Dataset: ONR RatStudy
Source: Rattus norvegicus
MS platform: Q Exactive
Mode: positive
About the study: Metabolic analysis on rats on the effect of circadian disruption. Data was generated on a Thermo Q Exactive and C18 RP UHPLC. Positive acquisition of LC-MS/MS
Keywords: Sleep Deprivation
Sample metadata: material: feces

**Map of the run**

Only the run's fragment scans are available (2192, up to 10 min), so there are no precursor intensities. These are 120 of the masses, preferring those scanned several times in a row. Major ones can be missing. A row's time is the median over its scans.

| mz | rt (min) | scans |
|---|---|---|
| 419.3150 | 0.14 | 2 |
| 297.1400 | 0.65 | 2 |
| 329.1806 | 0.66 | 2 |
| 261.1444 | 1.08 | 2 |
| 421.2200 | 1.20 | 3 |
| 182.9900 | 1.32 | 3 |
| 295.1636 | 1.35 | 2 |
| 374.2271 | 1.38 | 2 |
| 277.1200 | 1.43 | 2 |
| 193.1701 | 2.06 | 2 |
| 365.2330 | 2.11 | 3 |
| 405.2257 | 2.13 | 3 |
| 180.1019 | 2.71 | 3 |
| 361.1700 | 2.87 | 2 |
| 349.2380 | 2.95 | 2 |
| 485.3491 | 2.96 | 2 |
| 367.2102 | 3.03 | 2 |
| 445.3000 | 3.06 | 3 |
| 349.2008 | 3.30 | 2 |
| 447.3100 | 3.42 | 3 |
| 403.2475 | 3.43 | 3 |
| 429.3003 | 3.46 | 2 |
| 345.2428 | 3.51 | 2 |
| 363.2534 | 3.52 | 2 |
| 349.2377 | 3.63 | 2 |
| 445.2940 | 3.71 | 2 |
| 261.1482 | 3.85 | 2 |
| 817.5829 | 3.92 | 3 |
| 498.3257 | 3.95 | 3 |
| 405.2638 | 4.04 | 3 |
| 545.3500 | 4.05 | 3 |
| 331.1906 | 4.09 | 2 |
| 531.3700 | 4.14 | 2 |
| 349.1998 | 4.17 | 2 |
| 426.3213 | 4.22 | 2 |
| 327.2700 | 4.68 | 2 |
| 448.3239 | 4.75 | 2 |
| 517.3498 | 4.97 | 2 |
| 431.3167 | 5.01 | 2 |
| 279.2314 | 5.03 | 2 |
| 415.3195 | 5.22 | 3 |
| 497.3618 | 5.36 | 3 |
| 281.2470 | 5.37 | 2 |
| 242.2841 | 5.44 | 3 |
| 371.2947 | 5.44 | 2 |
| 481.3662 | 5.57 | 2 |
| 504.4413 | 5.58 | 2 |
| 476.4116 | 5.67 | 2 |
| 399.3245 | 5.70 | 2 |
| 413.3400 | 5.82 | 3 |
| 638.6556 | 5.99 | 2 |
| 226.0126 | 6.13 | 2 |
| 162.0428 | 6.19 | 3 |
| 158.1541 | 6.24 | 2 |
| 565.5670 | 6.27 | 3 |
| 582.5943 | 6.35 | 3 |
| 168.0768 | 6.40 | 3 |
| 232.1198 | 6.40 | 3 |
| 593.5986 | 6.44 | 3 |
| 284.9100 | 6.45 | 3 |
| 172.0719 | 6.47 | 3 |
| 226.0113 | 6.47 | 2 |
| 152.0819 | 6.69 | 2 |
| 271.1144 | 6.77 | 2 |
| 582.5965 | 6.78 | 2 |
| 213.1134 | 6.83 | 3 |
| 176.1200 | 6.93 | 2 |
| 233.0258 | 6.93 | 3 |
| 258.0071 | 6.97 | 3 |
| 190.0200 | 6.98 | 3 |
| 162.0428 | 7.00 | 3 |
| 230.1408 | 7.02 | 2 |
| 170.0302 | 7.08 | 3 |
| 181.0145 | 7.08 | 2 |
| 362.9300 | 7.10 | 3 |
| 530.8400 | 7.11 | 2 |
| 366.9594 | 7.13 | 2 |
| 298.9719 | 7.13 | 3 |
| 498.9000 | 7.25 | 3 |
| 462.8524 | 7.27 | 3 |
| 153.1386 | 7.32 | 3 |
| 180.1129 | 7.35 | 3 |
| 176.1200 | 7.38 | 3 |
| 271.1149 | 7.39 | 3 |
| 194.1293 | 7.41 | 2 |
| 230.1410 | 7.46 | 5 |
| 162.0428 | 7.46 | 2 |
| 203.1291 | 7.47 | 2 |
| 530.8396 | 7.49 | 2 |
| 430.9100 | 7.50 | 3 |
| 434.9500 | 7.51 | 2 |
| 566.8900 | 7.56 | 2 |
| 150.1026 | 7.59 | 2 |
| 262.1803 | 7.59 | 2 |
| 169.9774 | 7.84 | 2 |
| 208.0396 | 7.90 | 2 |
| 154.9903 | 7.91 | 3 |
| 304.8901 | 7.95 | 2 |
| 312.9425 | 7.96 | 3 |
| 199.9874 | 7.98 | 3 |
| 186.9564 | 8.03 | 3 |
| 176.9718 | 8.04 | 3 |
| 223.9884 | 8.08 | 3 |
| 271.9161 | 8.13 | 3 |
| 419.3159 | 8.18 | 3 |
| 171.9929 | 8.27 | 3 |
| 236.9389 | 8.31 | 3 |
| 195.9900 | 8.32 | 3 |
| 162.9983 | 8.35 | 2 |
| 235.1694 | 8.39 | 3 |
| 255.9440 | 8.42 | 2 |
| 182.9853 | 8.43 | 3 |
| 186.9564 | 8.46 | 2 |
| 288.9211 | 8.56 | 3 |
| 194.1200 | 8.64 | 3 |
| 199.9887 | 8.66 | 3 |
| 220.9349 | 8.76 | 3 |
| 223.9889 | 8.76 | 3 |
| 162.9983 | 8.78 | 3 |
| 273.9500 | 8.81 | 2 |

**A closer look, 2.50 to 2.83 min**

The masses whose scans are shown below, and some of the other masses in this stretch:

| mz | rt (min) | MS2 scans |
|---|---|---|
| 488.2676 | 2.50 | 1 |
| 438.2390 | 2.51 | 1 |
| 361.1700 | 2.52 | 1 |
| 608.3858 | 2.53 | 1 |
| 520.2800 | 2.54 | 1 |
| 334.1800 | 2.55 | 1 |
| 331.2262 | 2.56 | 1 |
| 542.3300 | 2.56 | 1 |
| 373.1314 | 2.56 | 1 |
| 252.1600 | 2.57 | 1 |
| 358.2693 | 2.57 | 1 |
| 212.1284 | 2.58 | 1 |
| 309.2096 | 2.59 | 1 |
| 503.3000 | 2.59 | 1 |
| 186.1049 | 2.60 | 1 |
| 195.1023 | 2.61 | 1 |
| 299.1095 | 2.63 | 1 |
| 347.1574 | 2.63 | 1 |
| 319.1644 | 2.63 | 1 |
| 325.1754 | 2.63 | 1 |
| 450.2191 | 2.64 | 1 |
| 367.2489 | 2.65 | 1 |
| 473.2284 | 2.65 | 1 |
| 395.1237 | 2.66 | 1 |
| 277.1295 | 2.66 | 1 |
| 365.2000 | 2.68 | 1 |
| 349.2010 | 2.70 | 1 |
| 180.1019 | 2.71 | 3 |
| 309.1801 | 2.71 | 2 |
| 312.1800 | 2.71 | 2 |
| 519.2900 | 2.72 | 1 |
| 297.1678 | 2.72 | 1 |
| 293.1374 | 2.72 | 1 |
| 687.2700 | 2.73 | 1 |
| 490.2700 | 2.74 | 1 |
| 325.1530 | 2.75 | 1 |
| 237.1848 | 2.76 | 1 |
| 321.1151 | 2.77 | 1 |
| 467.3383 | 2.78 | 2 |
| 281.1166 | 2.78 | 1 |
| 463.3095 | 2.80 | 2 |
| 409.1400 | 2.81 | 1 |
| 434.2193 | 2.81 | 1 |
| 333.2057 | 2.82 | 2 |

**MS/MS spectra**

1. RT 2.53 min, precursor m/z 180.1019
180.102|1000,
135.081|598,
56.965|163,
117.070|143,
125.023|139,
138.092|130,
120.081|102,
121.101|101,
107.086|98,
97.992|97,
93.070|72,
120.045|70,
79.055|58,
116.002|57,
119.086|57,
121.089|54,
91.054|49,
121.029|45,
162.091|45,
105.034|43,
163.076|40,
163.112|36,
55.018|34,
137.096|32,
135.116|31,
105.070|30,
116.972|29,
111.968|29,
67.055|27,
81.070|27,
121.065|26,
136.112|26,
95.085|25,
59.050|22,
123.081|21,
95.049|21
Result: Ion formula C10H14NO2+; adduct and structure open. May be an in-source fragment. (p = 0.99).
Fragment ions:
  55.018 = C3H3O+ (C7H11NO lost)
  67.055 = C5H7+ (C5H7NO2 lost)
  79.055 = C6H7+ (C4H7NO2 lost)
  81.070 = C6H9+ (C4H5NO2 lost)
  91.054 = C7H7+ (C3H7NO2 lost)
  93.070 = C7H9+ (C3H5NO2 lost)
  95.085 = C7H11+ (C3H3NO2 lost)
  105.034 = C7H5O+ (C3H9NO lost)
  105.070 = C8H9+ (C2H5NO2 lost)
  107.086 = C8H11+ (C2H3NO2 lost)
  117.070 = C9H9+ (CH5NO2 lost)
  119.086 = C9H11+ (CH3NO2 lost)
  120.045 = C7H6NO+ (C3H8O lost)
  120.081 = C8H10N+ (C2H4O2 lost)
  121.029 = C7H5O2+ (C3H9N lost)
  121.065 = C8H9O+ (C2H5NO lost)
  121.101 = C9H13+ (CHNO2 lost)
  135.081 = C9H11O+ (CH3NO lost)
  136.112 = C9H14N+ (CO2 lost)
  137.096 = C9H13O+ (HNCO lost)
  138.092 = C8H12NO+ (C2H2O lost)
  162.091 = C10H12NO+ (H2O lost)
  163.076 = C10H11O2+ (NH3 lost)
  180.102 = C10H14NO2+ precursor

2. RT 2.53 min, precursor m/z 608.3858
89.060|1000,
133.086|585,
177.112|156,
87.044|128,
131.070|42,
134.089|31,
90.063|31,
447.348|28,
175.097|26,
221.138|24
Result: Level 3: C26H54O14 | [M+NH4]+ | HO-PEG13-OH or isomer | C(COCCOCCOCCO)OCCOCCOCCOCCOCCOCCOCCOCCOCCO.
Fragment ions:
  87.044 = C4H7O2+
  89.060 = C4H9O2+
  133.086 = C6H13O3+
  177.112 = C8H17O4+
  221.138 = C10H21O5+

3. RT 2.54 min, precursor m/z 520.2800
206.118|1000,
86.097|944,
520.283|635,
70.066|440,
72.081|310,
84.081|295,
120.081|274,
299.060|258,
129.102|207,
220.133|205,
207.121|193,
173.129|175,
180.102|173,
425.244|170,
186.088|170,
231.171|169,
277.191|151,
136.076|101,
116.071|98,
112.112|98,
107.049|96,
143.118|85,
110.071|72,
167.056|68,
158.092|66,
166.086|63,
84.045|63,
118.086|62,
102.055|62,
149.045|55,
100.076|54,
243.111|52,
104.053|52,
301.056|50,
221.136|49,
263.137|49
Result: Ion C22H42N5O7S+, likely [M+H]+ of C22H41N5O7S; structure open. (p = 0.92). Class: Polypeptides. A better scan would help confirm this.
Fragment ions:
  70.066 = C4H8N+
  72.081 = C4H10N+
  84.045 = C4H6NO+
  84.081 = C5H10N+
  86.097 = C5H12N+
  100.076 = C5H10NO+
  102.055 = C4H8NO2+
  104.053 = C4H10NS+
  107.049 = C7H7O+
  110.071 = C5H8N3+
  112.112 = C7H14N+
  116.071 = C5H10NO2+
  118.086 = C5H12NO2+
  120.081 = C8H10N+
  129.102 = C6H13N2O+
  136.076 = C8H10NO+
  143.118 = C7H15N2O+
  158.092 = C6H12N3O2+
  166.086 = C9H12NO2+
  173.129 = C8H17N2O2+
  180.102 = C10H14NO2+
  186.088 = C7H12N3O3+
  206.118 = C12H16NO2+
  220.133 = C13H18NO2+
  231.171 = C11H23N2O3+
  243.111 = C6H19N4O4S+
  277.191 = C16H25N2O2+
  425.244 = C17H37N4O6S+ (C5H5NO lost)
  520.283 = C22H42N5O7S+ precursor

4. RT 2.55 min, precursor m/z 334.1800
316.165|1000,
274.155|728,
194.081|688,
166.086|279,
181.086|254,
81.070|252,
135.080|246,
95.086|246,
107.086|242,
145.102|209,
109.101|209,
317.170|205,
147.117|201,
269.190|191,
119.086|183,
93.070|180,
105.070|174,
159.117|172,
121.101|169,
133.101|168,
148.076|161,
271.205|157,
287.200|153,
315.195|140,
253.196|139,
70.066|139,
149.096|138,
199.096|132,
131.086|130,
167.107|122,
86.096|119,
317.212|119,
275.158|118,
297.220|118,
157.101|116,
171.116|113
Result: Fragments with one fitting formula: 159.117 C12H15+, 157.101 C12H13+, 147.117 C11H15+, 145.102 C11H13+, 133.101 C10H13+, 131.086 C10H11+, 121.101 C9H13+, 119.086 C9H11+, 109.101 C8H13+, 107.086 C8H11+, 105.070 C8H9+, 95.086 C7H11+, 93.070 C7H9+, 86.096 C5H12N+, 81.070 C6H9+, 70.066 C4H8N+. Formula: undetermined. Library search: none.

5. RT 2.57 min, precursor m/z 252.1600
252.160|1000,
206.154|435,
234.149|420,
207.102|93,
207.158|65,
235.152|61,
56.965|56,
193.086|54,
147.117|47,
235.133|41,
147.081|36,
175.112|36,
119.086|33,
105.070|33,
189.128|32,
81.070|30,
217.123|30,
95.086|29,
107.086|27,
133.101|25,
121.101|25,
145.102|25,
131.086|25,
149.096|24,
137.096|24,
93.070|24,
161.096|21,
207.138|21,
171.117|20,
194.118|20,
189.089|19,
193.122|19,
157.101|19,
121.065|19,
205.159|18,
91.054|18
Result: Ion formula C14H22NO3+; adduct and structure open. (p = 1.00).
Fragment ions:
  81.070 = C6H9+ (C8H13NO3 lost)
  91.054 = C7H7+ (C7H15NO3 lost)
  93.070 = C7H9+ (C7H13NO3 lost)
  95.086 = C7H11+ (C7H11NO3 lost)
  105.070 = C8H9+ (C6H13NO3 lost)
  107.086 = C8H11+ (C6H11NO3 lost)
  119.086 = C9H11+ (C5H11NO3 lost)
  121.065 = C8H9O+ (C6H13NO2 lost)
  121.101 = C9H13+ (C5H9NO3 lost)
  131.086 = C10H11+ (C4H11NO3 lost)
  133.101 = C10H13+ (C4H9NO3 lost)
  137.096 = C9H13O+ (C5H9NO2 lost)
  145.102 = C11H13+ (C3H9NO3 lost)
  147.081 = C10H11O+ (C4H11NO2 lost)
  147.117 = C11H15+ (C3H7NO3 lost)
  149.096 = C10H13O+ (C4H9NO2 lost)
  157.101 = C12H13+
  161.096 = C11H13O+ (C3H9NO2 lost)
  171.117 = C13H15+
  175.112 = C12H15O+ (C2H7NO2 lost)
  189.128 = C13H17O+ (CH5NO2 lost)
  193.086 = C11H13O3+ (C3H9N lost)
  193.122 = C12H17O2+ (C2H5NO lost)
  194.118 = C11H16NO2+ (C3H6O lost)
  206.154 = C13H20NO+ (CH2O2 lost)
  207.102 = C12H15O3+ (C2H7N lost)
  207.138 = C13H19O2+ (CH3NO lost)
  217.123 = C14H17O2+ (H2O + NH3 lost)
  234.149 = C14H20NO2+ (H2O lost)
  235.133 = C14H19O3+ (NH3 lost)
  252.160 = C14H22NO3+ precursor

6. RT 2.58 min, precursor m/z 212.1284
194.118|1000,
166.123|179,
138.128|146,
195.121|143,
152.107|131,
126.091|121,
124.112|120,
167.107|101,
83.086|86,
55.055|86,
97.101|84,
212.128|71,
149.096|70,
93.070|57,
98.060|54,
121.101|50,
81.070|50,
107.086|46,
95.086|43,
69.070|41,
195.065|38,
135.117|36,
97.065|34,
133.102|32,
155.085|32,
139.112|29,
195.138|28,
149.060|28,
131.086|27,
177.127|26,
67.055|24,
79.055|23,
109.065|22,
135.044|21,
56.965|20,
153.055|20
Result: Ion C11H18NO3+, likely [M+H]+ of C11H17NO3; structure open. (p = 0.83).
Fragment ions:
  55.055 = C4H7+ (C7H11NO3 lost)
  69.070 = C5H9+ (C6H9NO3 lost)
  81.070 = C6H9+ (C5H9NO3 lost)
  83.086 = C6H11+ (C5H7NO3 lost)
  93.070 = C7H9+ (C4H9NO3 lost)
  95.086 = C7H11+ (C4H7NO3 lost)
  97.101 = C7H13+ (C4H5NO3 lost)
  98.060 = C5H8NO+ (C6H10O2 lost)
  107.086 = C8H11+ (C3H7NO3 lost)
  121.101 = C9H13+ (C2H5NO3 lost)
  124.112 = C8H14N+ (C3H4O3 lost)
  126.091 = C7H12NO+ (C4H6O2 lost)
  138.128 = C9H16N+ (C2H2O3 lost)
  149.096 = C10H13O+ (CH5NO2 lost)
  152.107 = C9H14NO+ (C2H4O2 lost)
  166.123 = C10H16NO+ (CH2O2 lost)
  167.107 = C10H15O2+ (CH3NO lost)
  194.118 = C11H16NO2+ (H2O lost)
  212.128 = C11H18NO3+ precursor

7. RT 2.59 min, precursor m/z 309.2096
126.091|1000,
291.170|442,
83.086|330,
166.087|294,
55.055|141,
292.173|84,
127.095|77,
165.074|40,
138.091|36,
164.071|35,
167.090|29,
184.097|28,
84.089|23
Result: Fragments with one fitting formula: 83.086 C6H11+, 55.055 C4H7+. Formula: undetermined. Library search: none.

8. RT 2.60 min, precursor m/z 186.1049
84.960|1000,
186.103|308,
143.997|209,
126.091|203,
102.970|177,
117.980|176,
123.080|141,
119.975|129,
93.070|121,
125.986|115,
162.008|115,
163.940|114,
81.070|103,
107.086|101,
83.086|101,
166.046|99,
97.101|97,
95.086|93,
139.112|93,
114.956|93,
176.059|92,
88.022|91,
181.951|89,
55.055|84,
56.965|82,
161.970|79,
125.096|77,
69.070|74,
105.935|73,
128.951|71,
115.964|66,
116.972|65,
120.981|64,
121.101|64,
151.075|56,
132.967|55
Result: Fragments with one fitting formula: 121.101 C9H13+, 107.086 C8H11+, 97.101 C7H13+, 95.086 C7H11+, 93.070 C7H9+, 83.086 C6H11+, 81.070 C6H9+, 69.070 C5H9+, 55.055 C4H7+. Formula: undetermined. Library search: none.

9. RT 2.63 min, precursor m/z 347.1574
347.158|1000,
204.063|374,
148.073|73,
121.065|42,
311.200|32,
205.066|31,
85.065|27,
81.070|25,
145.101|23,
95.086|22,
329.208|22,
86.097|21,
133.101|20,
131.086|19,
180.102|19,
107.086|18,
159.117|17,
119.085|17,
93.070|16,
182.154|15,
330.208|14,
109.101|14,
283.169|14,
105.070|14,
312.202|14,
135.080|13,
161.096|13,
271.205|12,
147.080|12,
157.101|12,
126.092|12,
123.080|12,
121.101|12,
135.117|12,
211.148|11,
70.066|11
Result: Fragments with one fitting formula: 145.101 C11H13+, 133.101 C10H13+, 131.086 C10H11+, 95.086 C7H11+, 86.097 C5H12N+, 81.070 C6H9+. Formula: undetermined. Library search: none.

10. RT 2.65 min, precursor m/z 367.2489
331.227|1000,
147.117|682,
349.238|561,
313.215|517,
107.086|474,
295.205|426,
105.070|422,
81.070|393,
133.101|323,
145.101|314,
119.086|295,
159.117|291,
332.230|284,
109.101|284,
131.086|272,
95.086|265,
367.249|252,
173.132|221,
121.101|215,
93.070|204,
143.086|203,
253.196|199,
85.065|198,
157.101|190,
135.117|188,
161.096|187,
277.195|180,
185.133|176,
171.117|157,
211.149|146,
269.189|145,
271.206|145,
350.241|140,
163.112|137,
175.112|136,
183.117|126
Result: Ion formula C21H35O5+; adduct and structure open. (p = 1.00).
Fragment ions:
  81.070 = C6H9+
  85.065 = C5H9O+
  93.070 = C7H9+
  95.086 = C7H11+
  105.070 = C8H9+
  107.086 = C8H11+
  109.101 = C8H13+
  119.086 = C9H11+
  121.101 = C9H13+
  131.086 = C10H11+
  133.101 = C10H13+
  135.117 = C10H15+
  143.086 = C11H11+
  145.101 = C11H13+
  147.117 = C11H15+
  157.101 = C12H13+
  159.117 = C12H15+
  161.096 = C11H13O+
  163.112 = C11H15O+
  171.117 = C13H15+
  173.132 = C13H17+ (C8H18O5 lost)
  175.112 = C12H15O+ (C9H20O4 lost)
  183.117 = C14H15+
  185.133 = C14H17+
  253.196 = C19H25+
  269.189 = C19H25O+
  271.206 = C19H27O+
  277.195 = C21H25+
  295.205 = C21H27O+
  313.215 = C21H29O2+ (3 H2O lost)
  331.227 = C21H31O3+ (2 H2O lost)
  349.238 = C21H33O4+ (H2O lost)
  367.249 = C21H35O5+ precursor

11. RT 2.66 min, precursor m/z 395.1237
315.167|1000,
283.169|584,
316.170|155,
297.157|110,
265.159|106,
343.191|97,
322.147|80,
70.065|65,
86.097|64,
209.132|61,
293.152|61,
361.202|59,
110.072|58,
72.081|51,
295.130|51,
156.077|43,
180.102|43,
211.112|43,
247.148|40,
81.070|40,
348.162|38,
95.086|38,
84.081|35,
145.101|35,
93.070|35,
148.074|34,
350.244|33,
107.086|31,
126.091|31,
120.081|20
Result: Precursor loses SO3 to 315.167. Fragments with one fitting formula: 86.097 C5H12N+, 72.081 C4H10N+, 70.065 C4H8N+. Formula: undetermined. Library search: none.

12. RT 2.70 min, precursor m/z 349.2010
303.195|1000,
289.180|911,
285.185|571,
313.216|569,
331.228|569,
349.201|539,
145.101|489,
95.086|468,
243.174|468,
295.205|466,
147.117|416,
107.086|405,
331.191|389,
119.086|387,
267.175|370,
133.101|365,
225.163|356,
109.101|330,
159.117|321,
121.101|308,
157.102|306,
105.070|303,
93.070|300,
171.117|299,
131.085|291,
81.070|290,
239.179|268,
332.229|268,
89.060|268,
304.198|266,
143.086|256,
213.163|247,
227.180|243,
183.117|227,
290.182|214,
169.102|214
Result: Ion formula C20H29O5+; adduct and structure open. (p = 1.00).
Fragment ions:
  81.070 = C6H9+
  93.070 = C7H9+
  95.086 = C7H11+
  105.070 = C8H9+
  107.086 = C8H11+
  109.101 = C8H13+
  119.086 = C9H11+
  121.101 = C9H13+
  131.085 = C10H11+
  133.101 = C10H13+
  143.086 = C11H11+
  145.101 = C11H13+
  147.117 = C11H15+
  157.102 = C12H13+ (C8H16O5 lost)
  159.117 = C12H15+ (C8H14O5 lost)
  169.102 = C13H13+ (C7H16O5 lost)
  171.117 = C13H15+ (C7H14O5 lost)
  183.117 = C14H15+ (C6H14O5 lost)
  213.163 = C16H21+ (C4H8O5 lost)
  225.163 = C17H21+ (C3H8O5 lost)
  227.180 = C17H23+ (C3H6O5 lost)
  239.179 = C18H23+ (C2H6O5 lost)
  243.174 = C17H23O+ (C3H6O4 lost)
  267.175 = C19H23O+
  285.185 = C19H25O2+ (CH2O2 + H2O lost)
  289.180 = C18H25O3+ (C2H4O2 lost)
  303.195 = C19H27O3+ (CH2O2 lost)
  331.191 = C20H27O4+ (H2O lost)
  349.201 = C20H29O5+ precursor

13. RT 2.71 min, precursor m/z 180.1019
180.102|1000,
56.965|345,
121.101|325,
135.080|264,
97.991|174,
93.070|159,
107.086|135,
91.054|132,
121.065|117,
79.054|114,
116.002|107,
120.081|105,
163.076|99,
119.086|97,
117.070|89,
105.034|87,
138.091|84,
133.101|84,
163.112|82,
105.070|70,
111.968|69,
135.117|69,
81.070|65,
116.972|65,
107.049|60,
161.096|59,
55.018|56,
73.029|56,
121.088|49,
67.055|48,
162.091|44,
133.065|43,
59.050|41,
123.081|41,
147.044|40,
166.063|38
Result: Ion C10H14NO2+, likely [M+H]+ of C10H13NO2; structure open. (p = 0.72).
Fragment ions:
  55.018 = C3H3O+ (C7H11NO lost)
  59.050 = C3H7O+ (C7H7NO lost)
  67.055 = C5H7+ (C5H7NO2 lost)
  73.029 = C3H5O2+ (C7H9N lost)
  79.054 = C6H7+ (C4H7NO2 lost)
  81.070 = C6H9+ (C4H5NO2 lost)
  91.054 = C7H7+ (C3H7NO2 lost)
  93.070 = C7H9+ (C3H5NO2 lost)
  105.034 = C7H5O+ (C3H9NO lost)
  105.070 = C8H9+ (C2H5NO2 lost)
  107.049 = C7H7O+ (C3H7NO lost)
  107.086 = C8H11+ (C2H3NO2 lost)
  117.070 = C9H9+ (CH5NO2 lost)
  119.086 = C9H11+ (CH3NO2 lost)
  120.081 = C8H10N+ (C2H4O2 lost)
  121.065 = C8H9O+ (C2H5NO lost)
  121.088 = C8H11N+•
  121.101 = C9H13+ (CHNO2 lost)
  123.081 = C8H11O+ (C2H3NO lost)
  133.065 = C9H9O+ (CH5NO lost)
  135.080 = C9H11O+ (CH3NO lost)
  138.091 = C8H12NO+ (C2H2O lost)
  162.091 = C10H12NO+ (H2O lost)
  163.076 = C10H11O2+ (NH3 lost)
  180.102 = C10H14NO2+ precursor

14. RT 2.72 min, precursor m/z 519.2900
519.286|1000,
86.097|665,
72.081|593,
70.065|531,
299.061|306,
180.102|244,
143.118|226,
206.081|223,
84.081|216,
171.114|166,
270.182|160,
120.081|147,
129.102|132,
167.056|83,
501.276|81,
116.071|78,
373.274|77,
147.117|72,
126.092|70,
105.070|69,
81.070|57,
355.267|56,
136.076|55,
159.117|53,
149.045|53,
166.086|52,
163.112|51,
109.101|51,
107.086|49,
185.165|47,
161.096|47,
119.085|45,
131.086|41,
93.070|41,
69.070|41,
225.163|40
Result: Fragments with one fitting formula: 159.117 C12H15+, 147.117 C11H15+, 136.076 C8H10NO+, 131.086 C10H11+, 120.081 C8H10N+, 119.085 C9H11+, 116.071 C5H10NO2+, 109.101 C8H13+, 107.086 C8H11+, 105.070 C8H9+, 93.070 C7H9+, 86.097 C5H12N+, 84.081 C5H10N+, 81.070 C6H9+, 72.081 C4H10N+, 70.065 C4H8N+, 69.070 C5H9+. Often a marker: 120.081 (phenylalanine immonium), 86.097 (leucine or isoleucine immonium), 84.081 (lysine or pipecolate immonium); isomers are possible. Formula: undetermined. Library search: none.

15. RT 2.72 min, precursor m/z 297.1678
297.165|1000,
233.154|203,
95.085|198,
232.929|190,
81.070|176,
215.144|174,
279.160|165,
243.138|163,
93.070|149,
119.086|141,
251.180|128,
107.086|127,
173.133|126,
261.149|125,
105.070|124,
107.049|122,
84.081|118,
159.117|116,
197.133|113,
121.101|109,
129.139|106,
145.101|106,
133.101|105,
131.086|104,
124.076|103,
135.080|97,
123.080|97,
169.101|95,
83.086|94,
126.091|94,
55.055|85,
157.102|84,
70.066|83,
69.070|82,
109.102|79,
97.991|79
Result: Precursor loses 3 H2O to 243.138. Fragments with one fitting formula: 173.133 C13H17+, 169.101 C13H13+, 159.117 C12H15+, 157.102 C12H13+, 145.101 C11H13+, 133.101 C10H13+, 131.086 C10H11+, 129.139 C7H17N2+, 121.101 C9H13+, 119.086 C9H11+, 109.102 C8H13+, 107.086 C8H11+, 105.070 C8H9+, 95.085 C7H11+, 93.070 C7H9+, 84.081 C5H10N+, 83.086 C6H11+, 81.070 C6H9+, 70.066 C4H8N+, 69.070 C5H9+, 55.055 C4H7+. Often a marker: 84.081 (lysine or pipecolate immonium), 70.066 (proline immonium); isomers are possible. Formula: undetermined. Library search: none.

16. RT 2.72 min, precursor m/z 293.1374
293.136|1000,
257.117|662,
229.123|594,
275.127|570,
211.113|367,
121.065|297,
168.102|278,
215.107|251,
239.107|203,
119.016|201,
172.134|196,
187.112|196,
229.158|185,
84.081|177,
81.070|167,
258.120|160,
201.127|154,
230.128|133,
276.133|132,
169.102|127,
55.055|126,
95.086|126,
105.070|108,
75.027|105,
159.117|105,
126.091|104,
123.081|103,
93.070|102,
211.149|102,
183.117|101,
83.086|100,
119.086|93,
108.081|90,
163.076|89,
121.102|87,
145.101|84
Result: Precursor loses H2O to 275.127, 2 H2O to 257.117, 3 H2O to 239.107, CH2O2 + H2O to 229.123. Fragments with one fitting formula: 169.102 C13H13+, 159.117 C12H15+, 145.101 C11H13+, 121.102 C9H13+, 119.086 C9H11+, 108.081 C7H10N+, 105.070 C8H9+, 95.086 C7H11+, 93.070 C7H9+, 84.081 C5H10N+, 83.086 C6H11+, 81.070 C6H9+, 55.055 C4H7+. Often a marker: 84.081 (lysine or pipecolate immonium); isomers are possible. Formula: undetermined. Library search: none.

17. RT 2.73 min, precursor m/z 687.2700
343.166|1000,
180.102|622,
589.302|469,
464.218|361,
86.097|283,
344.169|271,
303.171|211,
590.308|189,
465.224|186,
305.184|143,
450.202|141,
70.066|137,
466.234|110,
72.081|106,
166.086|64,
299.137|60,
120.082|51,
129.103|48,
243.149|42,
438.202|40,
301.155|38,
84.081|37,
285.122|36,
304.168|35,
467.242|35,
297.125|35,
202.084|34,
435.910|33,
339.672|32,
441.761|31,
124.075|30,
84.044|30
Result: Best ion formula, uncertain: C33H43N4O10S+. (p = 0.54).
Fragment ions:
  70.066 = C4H8N+
  72.081 = C4H10N+
  86.097 = C5H12N+
  120.082 = C8H10N+
  129.103 = C6H13N2O+
  166.086 = C9H12NO2+
  180.102 = C10H14NO2+
  243.149 = C15H19N2O+
  303.171 = C17H23N2O3+
  305.184 = C17H25N2O3+
  438.202 = C24H28N3O5+
  450.202 = C25H28N3O5+
  589.302 = C33H41N4O6+ (H2O4S lost)

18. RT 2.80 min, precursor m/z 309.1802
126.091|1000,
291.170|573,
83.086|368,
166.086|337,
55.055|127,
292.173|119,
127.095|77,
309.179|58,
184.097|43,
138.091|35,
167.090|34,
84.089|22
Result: Level 4: C16H24N2O4 | [M+H]+.
Fragment ions:
  55.055 = C4H7+
  83.086 = C6H11+
  126.091 = C7H12NO+ (C9H13NO3 lost)
  166.086 = C9H12NO2+ (C7H13NO2 lost)
  184.097 = C9H14NO3+ (C7H11NO lost)
  291.170 = C16H23N2O3+ (H2O lost)
  309.179 = C16H25N2O4+ precursor

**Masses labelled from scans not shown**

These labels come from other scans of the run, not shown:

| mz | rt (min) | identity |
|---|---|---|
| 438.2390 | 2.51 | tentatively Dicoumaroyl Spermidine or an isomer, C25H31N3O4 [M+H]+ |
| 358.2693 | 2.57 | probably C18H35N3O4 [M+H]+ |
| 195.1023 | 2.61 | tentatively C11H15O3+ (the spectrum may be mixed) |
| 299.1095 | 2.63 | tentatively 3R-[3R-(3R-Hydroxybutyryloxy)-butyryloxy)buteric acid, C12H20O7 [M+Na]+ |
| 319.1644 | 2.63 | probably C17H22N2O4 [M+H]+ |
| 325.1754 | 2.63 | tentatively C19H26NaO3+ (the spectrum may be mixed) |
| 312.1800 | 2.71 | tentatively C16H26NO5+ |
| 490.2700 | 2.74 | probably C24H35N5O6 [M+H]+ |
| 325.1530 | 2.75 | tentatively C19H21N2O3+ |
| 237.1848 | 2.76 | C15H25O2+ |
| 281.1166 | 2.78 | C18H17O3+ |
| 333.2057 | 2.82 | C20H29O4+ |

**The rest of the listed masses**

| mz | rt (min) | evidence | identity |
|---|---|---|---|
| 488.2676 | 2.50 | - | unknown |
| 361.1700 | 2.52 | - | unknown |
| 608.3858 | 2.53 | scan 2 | tentatively HO-PEG13-OH or an isomer, C26H54O14 [M+NH4]+, usually a lab contaminant |
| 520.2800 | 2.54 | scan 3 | probably C22H41N5O7S [M+H]+ |
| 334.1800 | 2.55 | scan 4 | unknown |
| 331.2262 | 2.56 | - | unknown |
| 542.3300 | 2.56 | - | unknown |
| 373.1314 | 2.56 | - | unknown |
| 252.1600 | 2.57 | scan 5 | C14H22NO3+ |
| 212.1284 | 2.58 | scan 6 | probably C11H17NO3 [M+H]+ |
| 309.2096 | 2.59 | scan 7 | unknown |
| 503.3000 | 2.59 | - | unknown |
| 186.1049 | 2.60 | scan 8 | unknown |
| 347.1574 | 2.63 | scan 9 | unknown |
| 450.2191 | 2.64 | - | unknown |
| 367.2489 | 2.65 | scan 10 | C21H35O5+ |
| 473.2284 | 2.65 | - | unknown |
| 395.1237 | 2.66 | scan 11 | unknown |
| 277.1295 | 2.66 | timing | probably [M+H]+ of the molecule that gives 299.1095 (C12H20O7) |
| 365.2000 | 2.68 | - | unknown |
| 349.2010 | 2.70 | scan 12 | C20H29O5+ |
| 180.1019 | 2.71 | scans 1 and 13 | probably C10H13NO2 [M+H]+ |
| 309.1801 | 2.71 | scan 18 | probably C16H24N2O4 [M+H]+ |
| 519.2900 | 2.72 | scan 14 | unknown |
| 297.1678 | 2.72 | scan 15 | unknown |
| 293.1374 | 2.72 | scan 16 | unknown |
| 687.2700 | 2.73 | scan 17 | tentatively C33H43N4O10S+ |
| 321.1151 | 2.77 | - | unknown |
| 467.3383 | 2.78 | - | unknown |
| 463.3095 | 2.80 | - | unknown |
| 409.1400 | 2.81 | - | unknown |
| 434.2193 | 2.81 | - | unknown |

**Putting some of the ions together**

- At 2.63 min, 2 masses probably come from one molecule, tentatively 3R-[3R-(3R-Hydroxybutyryloxy)-butyryloxy)buteric acid (C12H20O7): 299.1095 [M+Na]+ and 277.1295 [M+H]+.